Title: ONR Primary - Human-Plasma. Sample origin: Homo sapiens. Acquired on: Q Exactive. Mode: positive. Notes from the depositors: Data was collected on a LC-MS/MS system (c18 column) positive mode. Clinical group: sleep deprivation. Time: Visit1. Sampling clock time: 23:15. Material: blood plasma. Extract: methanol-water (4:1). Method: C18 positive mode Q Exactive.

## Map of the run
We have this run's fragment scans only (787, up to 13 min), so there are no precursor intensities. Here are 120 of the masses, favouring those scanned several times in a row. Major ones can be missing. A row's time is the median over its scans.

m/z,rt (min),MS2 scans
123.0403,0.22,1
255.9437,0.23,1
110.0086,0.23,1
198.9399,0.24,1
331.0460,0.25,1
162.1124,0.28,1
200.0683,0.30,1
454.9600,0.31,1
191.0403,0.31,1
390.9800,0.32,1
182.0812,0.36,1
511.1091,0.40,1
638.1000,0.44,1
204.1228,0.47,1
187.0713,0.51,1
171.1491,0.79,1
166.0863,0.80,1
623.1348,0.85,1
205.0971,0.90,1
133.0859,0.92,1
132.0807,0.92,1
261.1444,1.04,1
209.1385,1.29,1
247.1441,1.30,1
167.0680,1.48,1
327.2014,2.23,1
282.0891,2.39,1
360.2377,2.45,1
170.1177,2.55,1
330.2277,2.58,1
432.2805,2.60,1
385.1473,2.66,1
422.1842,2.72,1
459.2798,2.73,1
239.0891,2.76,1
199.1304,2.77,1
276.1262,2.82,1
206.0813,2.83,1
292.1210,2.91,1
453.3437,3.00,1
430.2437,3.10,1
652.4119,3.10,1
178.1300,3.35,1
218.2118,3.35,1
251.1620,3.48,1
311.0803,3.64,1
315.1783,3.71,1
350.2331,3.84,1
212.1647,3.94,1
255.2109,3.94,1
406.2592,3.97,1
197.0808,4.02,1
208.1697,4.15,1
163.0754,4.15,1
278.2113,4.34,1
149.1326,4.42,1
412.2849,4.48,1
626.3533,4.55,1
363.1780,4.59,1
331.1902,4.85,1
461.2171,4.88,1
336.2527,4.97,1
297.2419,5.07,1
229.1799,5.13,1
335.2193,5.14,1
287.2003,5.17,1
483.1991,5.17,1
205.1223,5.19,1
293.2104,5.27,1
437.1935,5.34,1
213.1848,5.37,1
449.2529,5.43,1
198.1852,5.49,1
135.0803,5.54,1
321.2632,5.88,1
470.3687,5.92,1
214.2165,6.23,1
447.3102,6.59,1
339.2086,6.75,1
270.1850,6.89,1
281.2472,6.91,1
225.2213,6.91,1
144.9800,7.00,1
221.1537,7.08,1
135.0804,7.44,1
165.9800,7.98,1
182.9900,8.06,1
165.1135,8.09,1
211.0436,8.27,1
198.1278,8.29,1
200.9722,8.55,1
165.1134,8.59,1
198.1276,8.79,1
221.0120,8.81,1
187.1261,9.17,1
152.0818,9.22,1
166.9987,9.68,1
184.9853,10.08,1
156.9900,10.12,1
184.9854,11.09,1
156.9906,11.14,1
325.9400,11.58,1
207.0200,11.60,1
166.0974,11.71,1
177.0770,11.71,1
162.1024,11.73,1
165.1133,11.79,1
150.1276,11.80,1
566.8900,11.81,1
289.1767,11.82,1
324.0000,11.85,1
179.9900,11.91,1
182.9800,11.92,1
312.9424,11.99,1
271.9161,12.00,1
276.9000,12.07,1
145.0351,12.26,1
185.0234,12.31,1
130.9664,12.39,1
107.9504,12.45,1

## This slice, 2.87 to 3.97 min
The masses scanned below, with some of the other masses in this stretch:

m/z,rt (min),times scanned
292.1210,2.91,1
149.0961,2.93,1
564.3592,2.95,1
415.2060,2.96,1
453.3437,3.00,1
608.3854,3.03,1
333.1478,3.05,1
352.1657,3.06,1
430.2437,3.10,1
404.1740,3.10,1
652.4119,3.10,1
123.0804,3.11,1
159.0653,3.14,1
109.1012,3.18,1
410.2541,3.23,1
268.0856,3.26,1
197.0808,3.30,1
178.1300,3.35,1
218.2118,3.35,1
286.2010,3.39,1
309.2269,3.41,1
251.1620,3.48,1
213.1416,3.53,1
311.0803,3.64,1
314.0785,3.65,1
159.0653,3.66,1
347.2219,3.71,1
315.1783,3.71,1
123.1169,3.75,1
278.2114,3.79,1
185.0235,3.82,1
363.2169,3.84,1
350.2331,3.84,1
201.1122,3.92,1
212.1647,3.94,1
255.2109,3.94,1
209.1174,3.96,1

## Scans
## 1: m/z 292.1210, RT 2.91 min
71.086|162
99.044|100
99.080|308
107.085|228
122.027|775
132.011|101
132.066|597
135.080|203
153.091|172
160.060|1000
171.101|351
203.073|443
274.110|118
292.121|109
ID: C12H22NO5S+; most likely C12H21NO5S as [M+H]+. No structure assigned. Likely class: Carboxylic acids and derivatives.
Peak formulas, by exact mass: 71.086: C5H11+ | 99.044: C5H7O2+ | 99.080: C6H11O+ | 107.085: C8H11+ | 122.027: C3H8NO2S+ | 132.011: C4H6NO2S+ | 132.066: C5H10NO3+ | 135.080: C9H11O+ | 153.091: C9H13O2+ | 160.060: C6H10NO4+ | 171.101: C9H15O3+ | 203.073: C9H15O3S+ loss of C3H7NO2 | 274.110: C12H20NO4S+ loss of H2O | 292.121: C12H22NO5S+ (precursor)

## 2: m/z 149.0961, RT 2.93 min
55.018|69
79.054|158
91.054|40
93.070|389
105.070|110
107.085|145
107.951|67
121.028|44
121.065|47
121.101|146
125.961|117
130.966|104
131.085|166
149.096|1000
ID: The ion is C10H13O+.
Possible structures for C10H14O2 [M+H-H2O]+ (probability): 4-cyclohexa-1,5-dien-1-ylbutanoic acid, O=C(O)CCCC1=CCCC=C1 (0.04) | none of these (0.96)
Peak formulas, by exact mass: 55.018: C3H3O+ loss of C7H10 | 79.054: C6H7+ loss of C4H6O | 91.054: C7H7+ loss of C3H6O | 93.070: C7H9+ loss of C3H4O | 105.070: C8H9+ loss of C2H4O | 107.085: C8H11+ loss of C2H2O | 121.065: C8H9O+ loss of C2H4 | 121.101: C9H13+ loss of CO | 131.085: C10H11+ loss of H2O | 149.096: C10H13O+ (precursor)

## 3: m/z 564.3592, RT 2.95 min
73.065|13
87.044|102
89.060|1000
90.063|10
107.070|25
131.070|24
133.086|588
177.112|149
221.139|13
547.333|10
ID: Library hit: dodecaethylene glycol; C24H50O13; [M+NH4]+; OCCOCCOCCOCCOCCOCCOCCOCCOCCOCCOCCOCCO. Compound class: Organooxygen compounds.
Peak formulas, by exact mass: 73.065: C4H9O+ | 87.044: C4H7O2+ | 89.060: C4H9O2+ from *CCOCCO | 131.070: C6H11O3+ | 133.086: C6H13O3+ from *CCOCCOCCO | 177.112: C8H17O4+ from *CCOCCOCCOCCO | 221.139: C10H21O5+ from *CCOCCOCCOCCOCCO | 547.333: C24H51O13+ loss of NH3

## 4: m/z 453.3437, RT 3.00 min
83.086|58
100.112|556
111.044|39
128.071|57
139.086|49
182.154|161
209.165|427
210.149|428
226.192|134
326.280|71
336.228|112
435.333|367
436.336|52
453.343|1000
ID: The ion is C24H45N4O4+. Likely class: Lactams.
Peak formulas, by exact mass: 83.086: C6H11+ | 100.112: C6H14N+ | 111.044: C6H7O2+ | 128.071: C6H10NO2+ | 139.086: C7H11N2O+ | 182.154: C11H20NO+ | 209.165: C12H21N2O+ | 210.149: C12H20NO2+ | 226.192: C12H24N3O+ | 326.280: C18H36N3O2+ | 336.228: C18H30N3O3+ | 435.333: C24H43N4O3+ loss of H2O | 453.343: C24H45N4O4+ (precursor)

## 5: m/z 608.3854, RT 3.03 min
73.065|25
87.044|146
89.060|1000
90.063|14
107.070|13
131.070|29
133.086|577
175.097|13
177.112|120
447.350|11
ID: Formula C26H54O14, ion [M+NH4]+. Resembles HO-PEG13-OH (C(COCCOCCOCCOCCOCCOCCOCCOCCOCCOCCOCCO)OCCO) but not peak for peak; possibly an isomer.
Peak formulas, by exact mass: 73.065: C4H9O+ | 87.044: C4H7O2+ | 89.060: C4H9O2+ | 133.086: C6H13O3+ | 177.112: C8H17O4+

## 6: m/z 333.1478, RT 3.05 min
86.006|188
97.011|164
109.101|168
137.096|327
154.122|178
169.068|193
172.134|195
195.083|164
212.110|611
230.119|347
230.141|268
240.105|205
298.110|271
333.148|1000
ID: C14H25N2O5S+; most likely C14H24N2O5S as [M+H]+. No structure assigned. Likely class: Carboxylic acids and derivatives.
Possible structures for C14H24N2O5S [M+H]+ (probability): O=C(O)CCCCCCCC1NC(C(=O)NCC(=O)O)CS1 (in silico) (0.17) | none of these (0.83)
Peak formulas, by exact mass: 86.006: C3H4NS+ | 97.011: C5H5S+ | 109.101: C8H13+ | 137.096: C9H13O+ | 154.122: C9H16NO+ | 169.068: C9H13OS+ | 172.134: C9H18NO2+ | 195.083: C11H15OS+ | 212.110: C11H18NOS+ | 230.141: C14H18N2O+• | 240.105: C12H18NO2S+ loss of C2H7NO3 | 298.110: C14H20NO4S+ loss of H2O + NH3 | 333.148: C14H25N2O5S+ (precursor)

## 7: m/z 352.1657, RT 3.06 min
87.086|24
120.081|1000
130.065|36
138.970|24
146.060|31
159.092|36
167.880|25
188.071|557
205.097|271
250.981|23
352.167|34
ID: Putatively H-phe-trp-oh (C20H21N3O3, [M+H]+): NC(Cc1ccccc1)C(=O)NC(Cc1c[nH]c2ccccc12)C(=O)O. Belongs to Carboxylic acids and derivatives.
Peak formulas, by exact mass: 120.081: C8H10N+ phenylalanine immonium | 130.065: C9H8N+ indolylmethyl (quinolinium) | 146.060: C9H8NO+ | 159.092: C10H11N2+ tryptophan immonium | 188.071: C11H10NO2+ from *C(Cc1c[nH]c2ccccc12)C(=O)O | 205.097: C11H13N2O2+ from *NC(Cc1c[nH]c2ccccc12)C(=O)O | 352.167: C20H22N3O3+ (precursor)

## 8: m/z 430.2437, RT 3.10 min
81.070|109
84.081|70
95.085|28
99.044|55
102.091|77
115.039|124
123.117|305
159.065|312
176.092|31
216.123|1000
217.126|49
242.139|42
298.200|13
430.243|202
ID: The ion is C21H36NO8+. Likely class: Carboxylic acids and derivatives.
Peak formulas, by exact mass: 81.070: C6H9+ | 84.081: C5H10N+ | 99.044: C5H7O2+ | 102.091: C5H12NO+ | 115.039: C5H7O3+ | 123.117: C9H15+ | 159.065: C7H11O4+ | 216.123: C10H18NO4+ | 242.139: C12H20NO4+ | 430.243: C21H36NO8+ (precursor)

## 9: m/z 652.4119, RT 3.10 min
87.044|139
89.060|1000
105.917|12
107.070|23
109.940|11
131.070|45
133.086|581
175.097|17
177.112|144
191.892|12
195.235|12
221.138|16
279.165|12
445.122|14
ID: [M+NH4]+ of C28H58O15. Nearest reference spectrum HO-PEG14-OH, C(COCCOCCO)OCCOCCOCCOCCOCCOCCOCCOCCOCCOCCOCCO; the fit is partial, so an isomer is as likely.
Peak formulas, by exact mass: 87.044: C4H7O2+ | 89.060: C4H9O2+ | 131.070: C6H11O3+ | 133.086: C6H13O3+ | 175.097: C8H15O4+ | 177.112: C8H17O4+ | 221.138: C10H21O5+

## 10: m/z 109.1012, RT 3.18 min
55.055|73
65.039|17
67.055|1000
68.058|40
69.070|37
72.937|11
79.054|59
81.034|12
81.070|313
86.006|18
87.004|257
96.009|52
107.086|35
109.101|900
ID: The ion is C8H13+.
Peak formulas, by exact mass: 55.055: C4H7+ loss of C4H6 | 67.055: C5H7+ loss of C3H6 | 79.054: C6H7+ loss of C2H6 | 81.070: C6H9+ loss of C2H4 | 109.101: C8H13+ (precursor)

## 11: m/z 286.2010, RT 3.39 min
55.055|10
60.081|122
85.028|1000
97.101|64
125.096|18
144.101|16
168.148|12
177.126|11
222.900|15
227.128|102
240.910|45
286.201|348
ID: The ion is C15H28NO4+. Likely class: Fatty Acyls.
Peak formulas, by exact mass: 60.081: C3H10N+ | 85.028: C4H5O2+ | 97.101: C7H13+ | 227.128: C12H19O4+ loss of C3H9N | 286.201: C15H28NO4+ (precursor)

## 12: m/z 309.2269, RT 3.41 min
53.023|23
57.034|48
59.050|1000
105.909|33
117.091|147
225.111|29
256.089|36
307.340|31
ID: C15H33O6+; most likely C15H32O6 as [M+H]+. No structure assigned. Likely class: Organooxygen compounds.
Possible structures for C15H32O6 [M+H]+ (probability): PPG (5), CC(O)COC(C)COC(C)COC(C)COC(C)CO (0.28) | CC(O)COCC(C)OC(C)COCC(C)OC(C)CO (0.08) | CC(O)COC(C)COCC(C)OCC(C)OCC(C)O (0.04) | OCCCOCCCOCCCOCCCOCCCO (0.03) | none of these (0.57)
Peak formulas, by exact mass: 57.034: C3H5O+ | 59.050: C3H7O+ | 117.091: C6H13O2+

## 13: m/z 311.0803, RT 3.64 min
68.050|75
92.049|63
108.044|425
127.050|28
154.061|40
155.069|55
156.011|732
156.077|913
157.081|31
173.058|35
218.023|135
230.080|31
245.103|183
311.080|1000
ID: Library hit: Sulfadimethoxine; C12H14N4O4S; [M+H]+; N(c1cc(OC)nc(OC)n1)S(=O)(=O)c1ccc(N)cc1. Ambiguous: Sulfadoxine (COc1ncnc(NS(=O)(=O)c2ccc(N)cc2)c1OC) fits too. (Benzene and substituted derivatives).
Peak formulas, by exact mass: 92.049: C6H6N+ | 108.044: C6H6NO+ | 127.050: C5H7N2O2+ | 154.061: C6H8N3O2+ | 156.011: C6H6NO2S+ | 156.077: C6H10N3O2+ | 218.023: C6H8N3O4S+ loss of C6H7N | 245.103: C12H13N4O2+ loss of H2O2S | 311.080: C12H15N4O4S+ (precursor)

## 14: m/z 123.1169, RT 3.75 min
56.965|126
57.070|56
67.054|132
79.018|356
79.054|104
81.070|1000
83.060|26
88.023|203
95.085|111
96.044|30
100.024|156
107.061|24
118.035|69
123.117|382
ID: The ion is C9H15+.
Peak formulas, by exact mass: 57.070: C4H9+ loss of C5H6 | 67.054: C5H7+ loss of C4H8 | 79.054: C6H7+ loss of C3H8 | 81.070: C6H9+ loss of C3H6 | 95.085: C7H11+ loss of C2H4 | 123.117: C9H15+ (precursor)

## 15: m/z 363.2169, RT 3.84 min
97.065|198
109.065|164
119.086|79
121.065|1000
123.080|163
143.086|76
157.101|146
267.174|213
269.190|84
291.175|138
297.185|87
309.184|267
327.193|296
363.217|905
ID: [M+H]+ of Hydrocortisone (C21H30O5); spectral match. CC12CCC(=O)C=C1CCC1C2C(O)CC2(C)C1CCC2(O)C(=O)CO. Belongs to Lipids and lipid-like molecules / Steroids and steroid derivatives.
Peak formulas, by exact mass: 97.065: C6H9O+ | 109.065: C7H9O+ | 119.086: C9H11+ | 121.065: C8H9O+ | 123.080: C8H11O+ | 143.086: C11H11+ | 157.101: C12H13+ | 267.174: C19H23O+ | 269.190: C19H25O+ loss of C2H6O4 | 291.175: C21H23O+ | 297.185: C20H25O2+ | 309.184: C21H25O2+ loss of 3 H2O | 363.217: C21H31O5+ (precursor)

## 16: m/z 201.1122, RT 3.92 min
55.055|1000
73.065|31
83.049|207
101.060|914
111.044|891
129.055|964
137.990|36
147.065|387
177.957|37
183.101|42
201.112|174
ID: The ion is C10H17O4+.
Peak formulas, by exact mass: 55.055: C4H7+ | 83.049: C5H7O+ | 101.060: C5H9O2+ | 111.044: C6H7O2+ loss of C4H10O2 | 129.055: C6H9O3+ loss of C4H8O | 147.065: C6H11O4+ loss of C4H6 | 183.101: C10H15O3+ loss of H2O | 201.112: C10H17O4+ (precursor)

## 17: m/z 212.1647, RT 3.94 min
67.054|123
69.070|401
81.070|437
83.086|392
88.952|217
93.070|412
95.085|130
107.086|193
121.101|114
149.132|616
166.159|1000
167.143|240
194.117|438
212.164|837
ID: The ion is C12H22NO2+.
Peak formulas, by exact mass: 67.054: C5H7+ | 69.070: C5H9+ | 81.070: C6H9+ | 83.086: C6H11+ | 93.070: C7H9+ | 95.085: C7H11+ | 107.086: C8H11+ | 121.101: C9H13+ loss of C3H9NO2 | 149.132: C11H17+ loss of CH5NO2 | 166.159: C11H20N+ loss of CH2O2 | 167.143: C11H19O+ loss of CH3NO | 212.164: C12H22NO2+ (precursor)

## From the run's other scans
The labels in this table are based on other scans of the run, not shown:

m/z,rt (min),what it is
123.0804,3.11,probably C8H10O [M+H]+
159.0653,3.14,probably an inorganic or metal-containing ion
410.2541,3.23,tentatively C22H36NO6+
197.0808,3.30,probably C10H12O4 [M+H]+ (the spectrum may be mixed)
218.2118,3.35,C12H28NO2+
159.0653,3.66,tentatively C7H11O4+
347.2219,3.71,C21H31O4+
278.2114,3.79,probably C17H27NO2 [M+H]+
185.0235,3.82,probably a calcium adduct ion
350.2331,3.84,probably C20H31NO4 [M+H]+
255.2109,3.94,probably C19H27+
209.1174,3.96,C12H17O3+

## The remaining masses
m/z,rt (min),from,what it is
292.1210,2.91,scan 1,probably C12H21NO5S [M+H]+
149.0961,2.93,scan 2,C10H13O+
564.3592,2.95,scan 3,"putatively dodecaethylene glycol, C24H50O13 [M+NH4]+, usually a lab contaminant"
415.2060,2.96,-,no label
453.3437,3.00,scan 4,C24H45N4O4+
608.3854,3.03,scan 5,"tentatively HO-PEG13-OH or an isomer, C26H54O14 [M+NH4]+, usually a lab contaminant"
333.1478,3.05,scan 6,probably C14H24N2O5S [M+H]+
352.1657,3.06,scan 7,"putatively H-phe-trp-oh, C20H21N3O3 [M+H]+"
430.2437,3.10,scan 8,C21H36NO8+
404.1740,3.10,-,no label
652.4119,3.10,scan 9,"tentatively HO-PEG14-OH or an isomer, C28H58O15 [M+NH4]+, usually a lab contaminant"
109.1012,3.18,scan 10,C8H13+
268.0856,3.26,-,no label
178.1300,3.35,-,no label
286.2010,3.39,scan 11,C15H28NO4+
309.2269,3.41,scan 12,probably C15H32O6 [M+H]+
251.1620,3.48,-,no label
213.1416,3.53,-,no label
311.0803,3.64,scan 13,"putatively Sulfadimethoxine or an isomer, C12H14N4O4S [M+H]+, often an added standard"
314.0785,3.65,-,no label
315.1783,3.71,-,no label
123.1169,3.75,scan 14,C9H15+
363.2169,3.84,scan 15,"putatively Hydrocortisone, C21H30O5 [M+H]+"
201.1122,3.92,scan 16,C10H17O4+
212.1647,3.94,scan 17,C12H22NO2+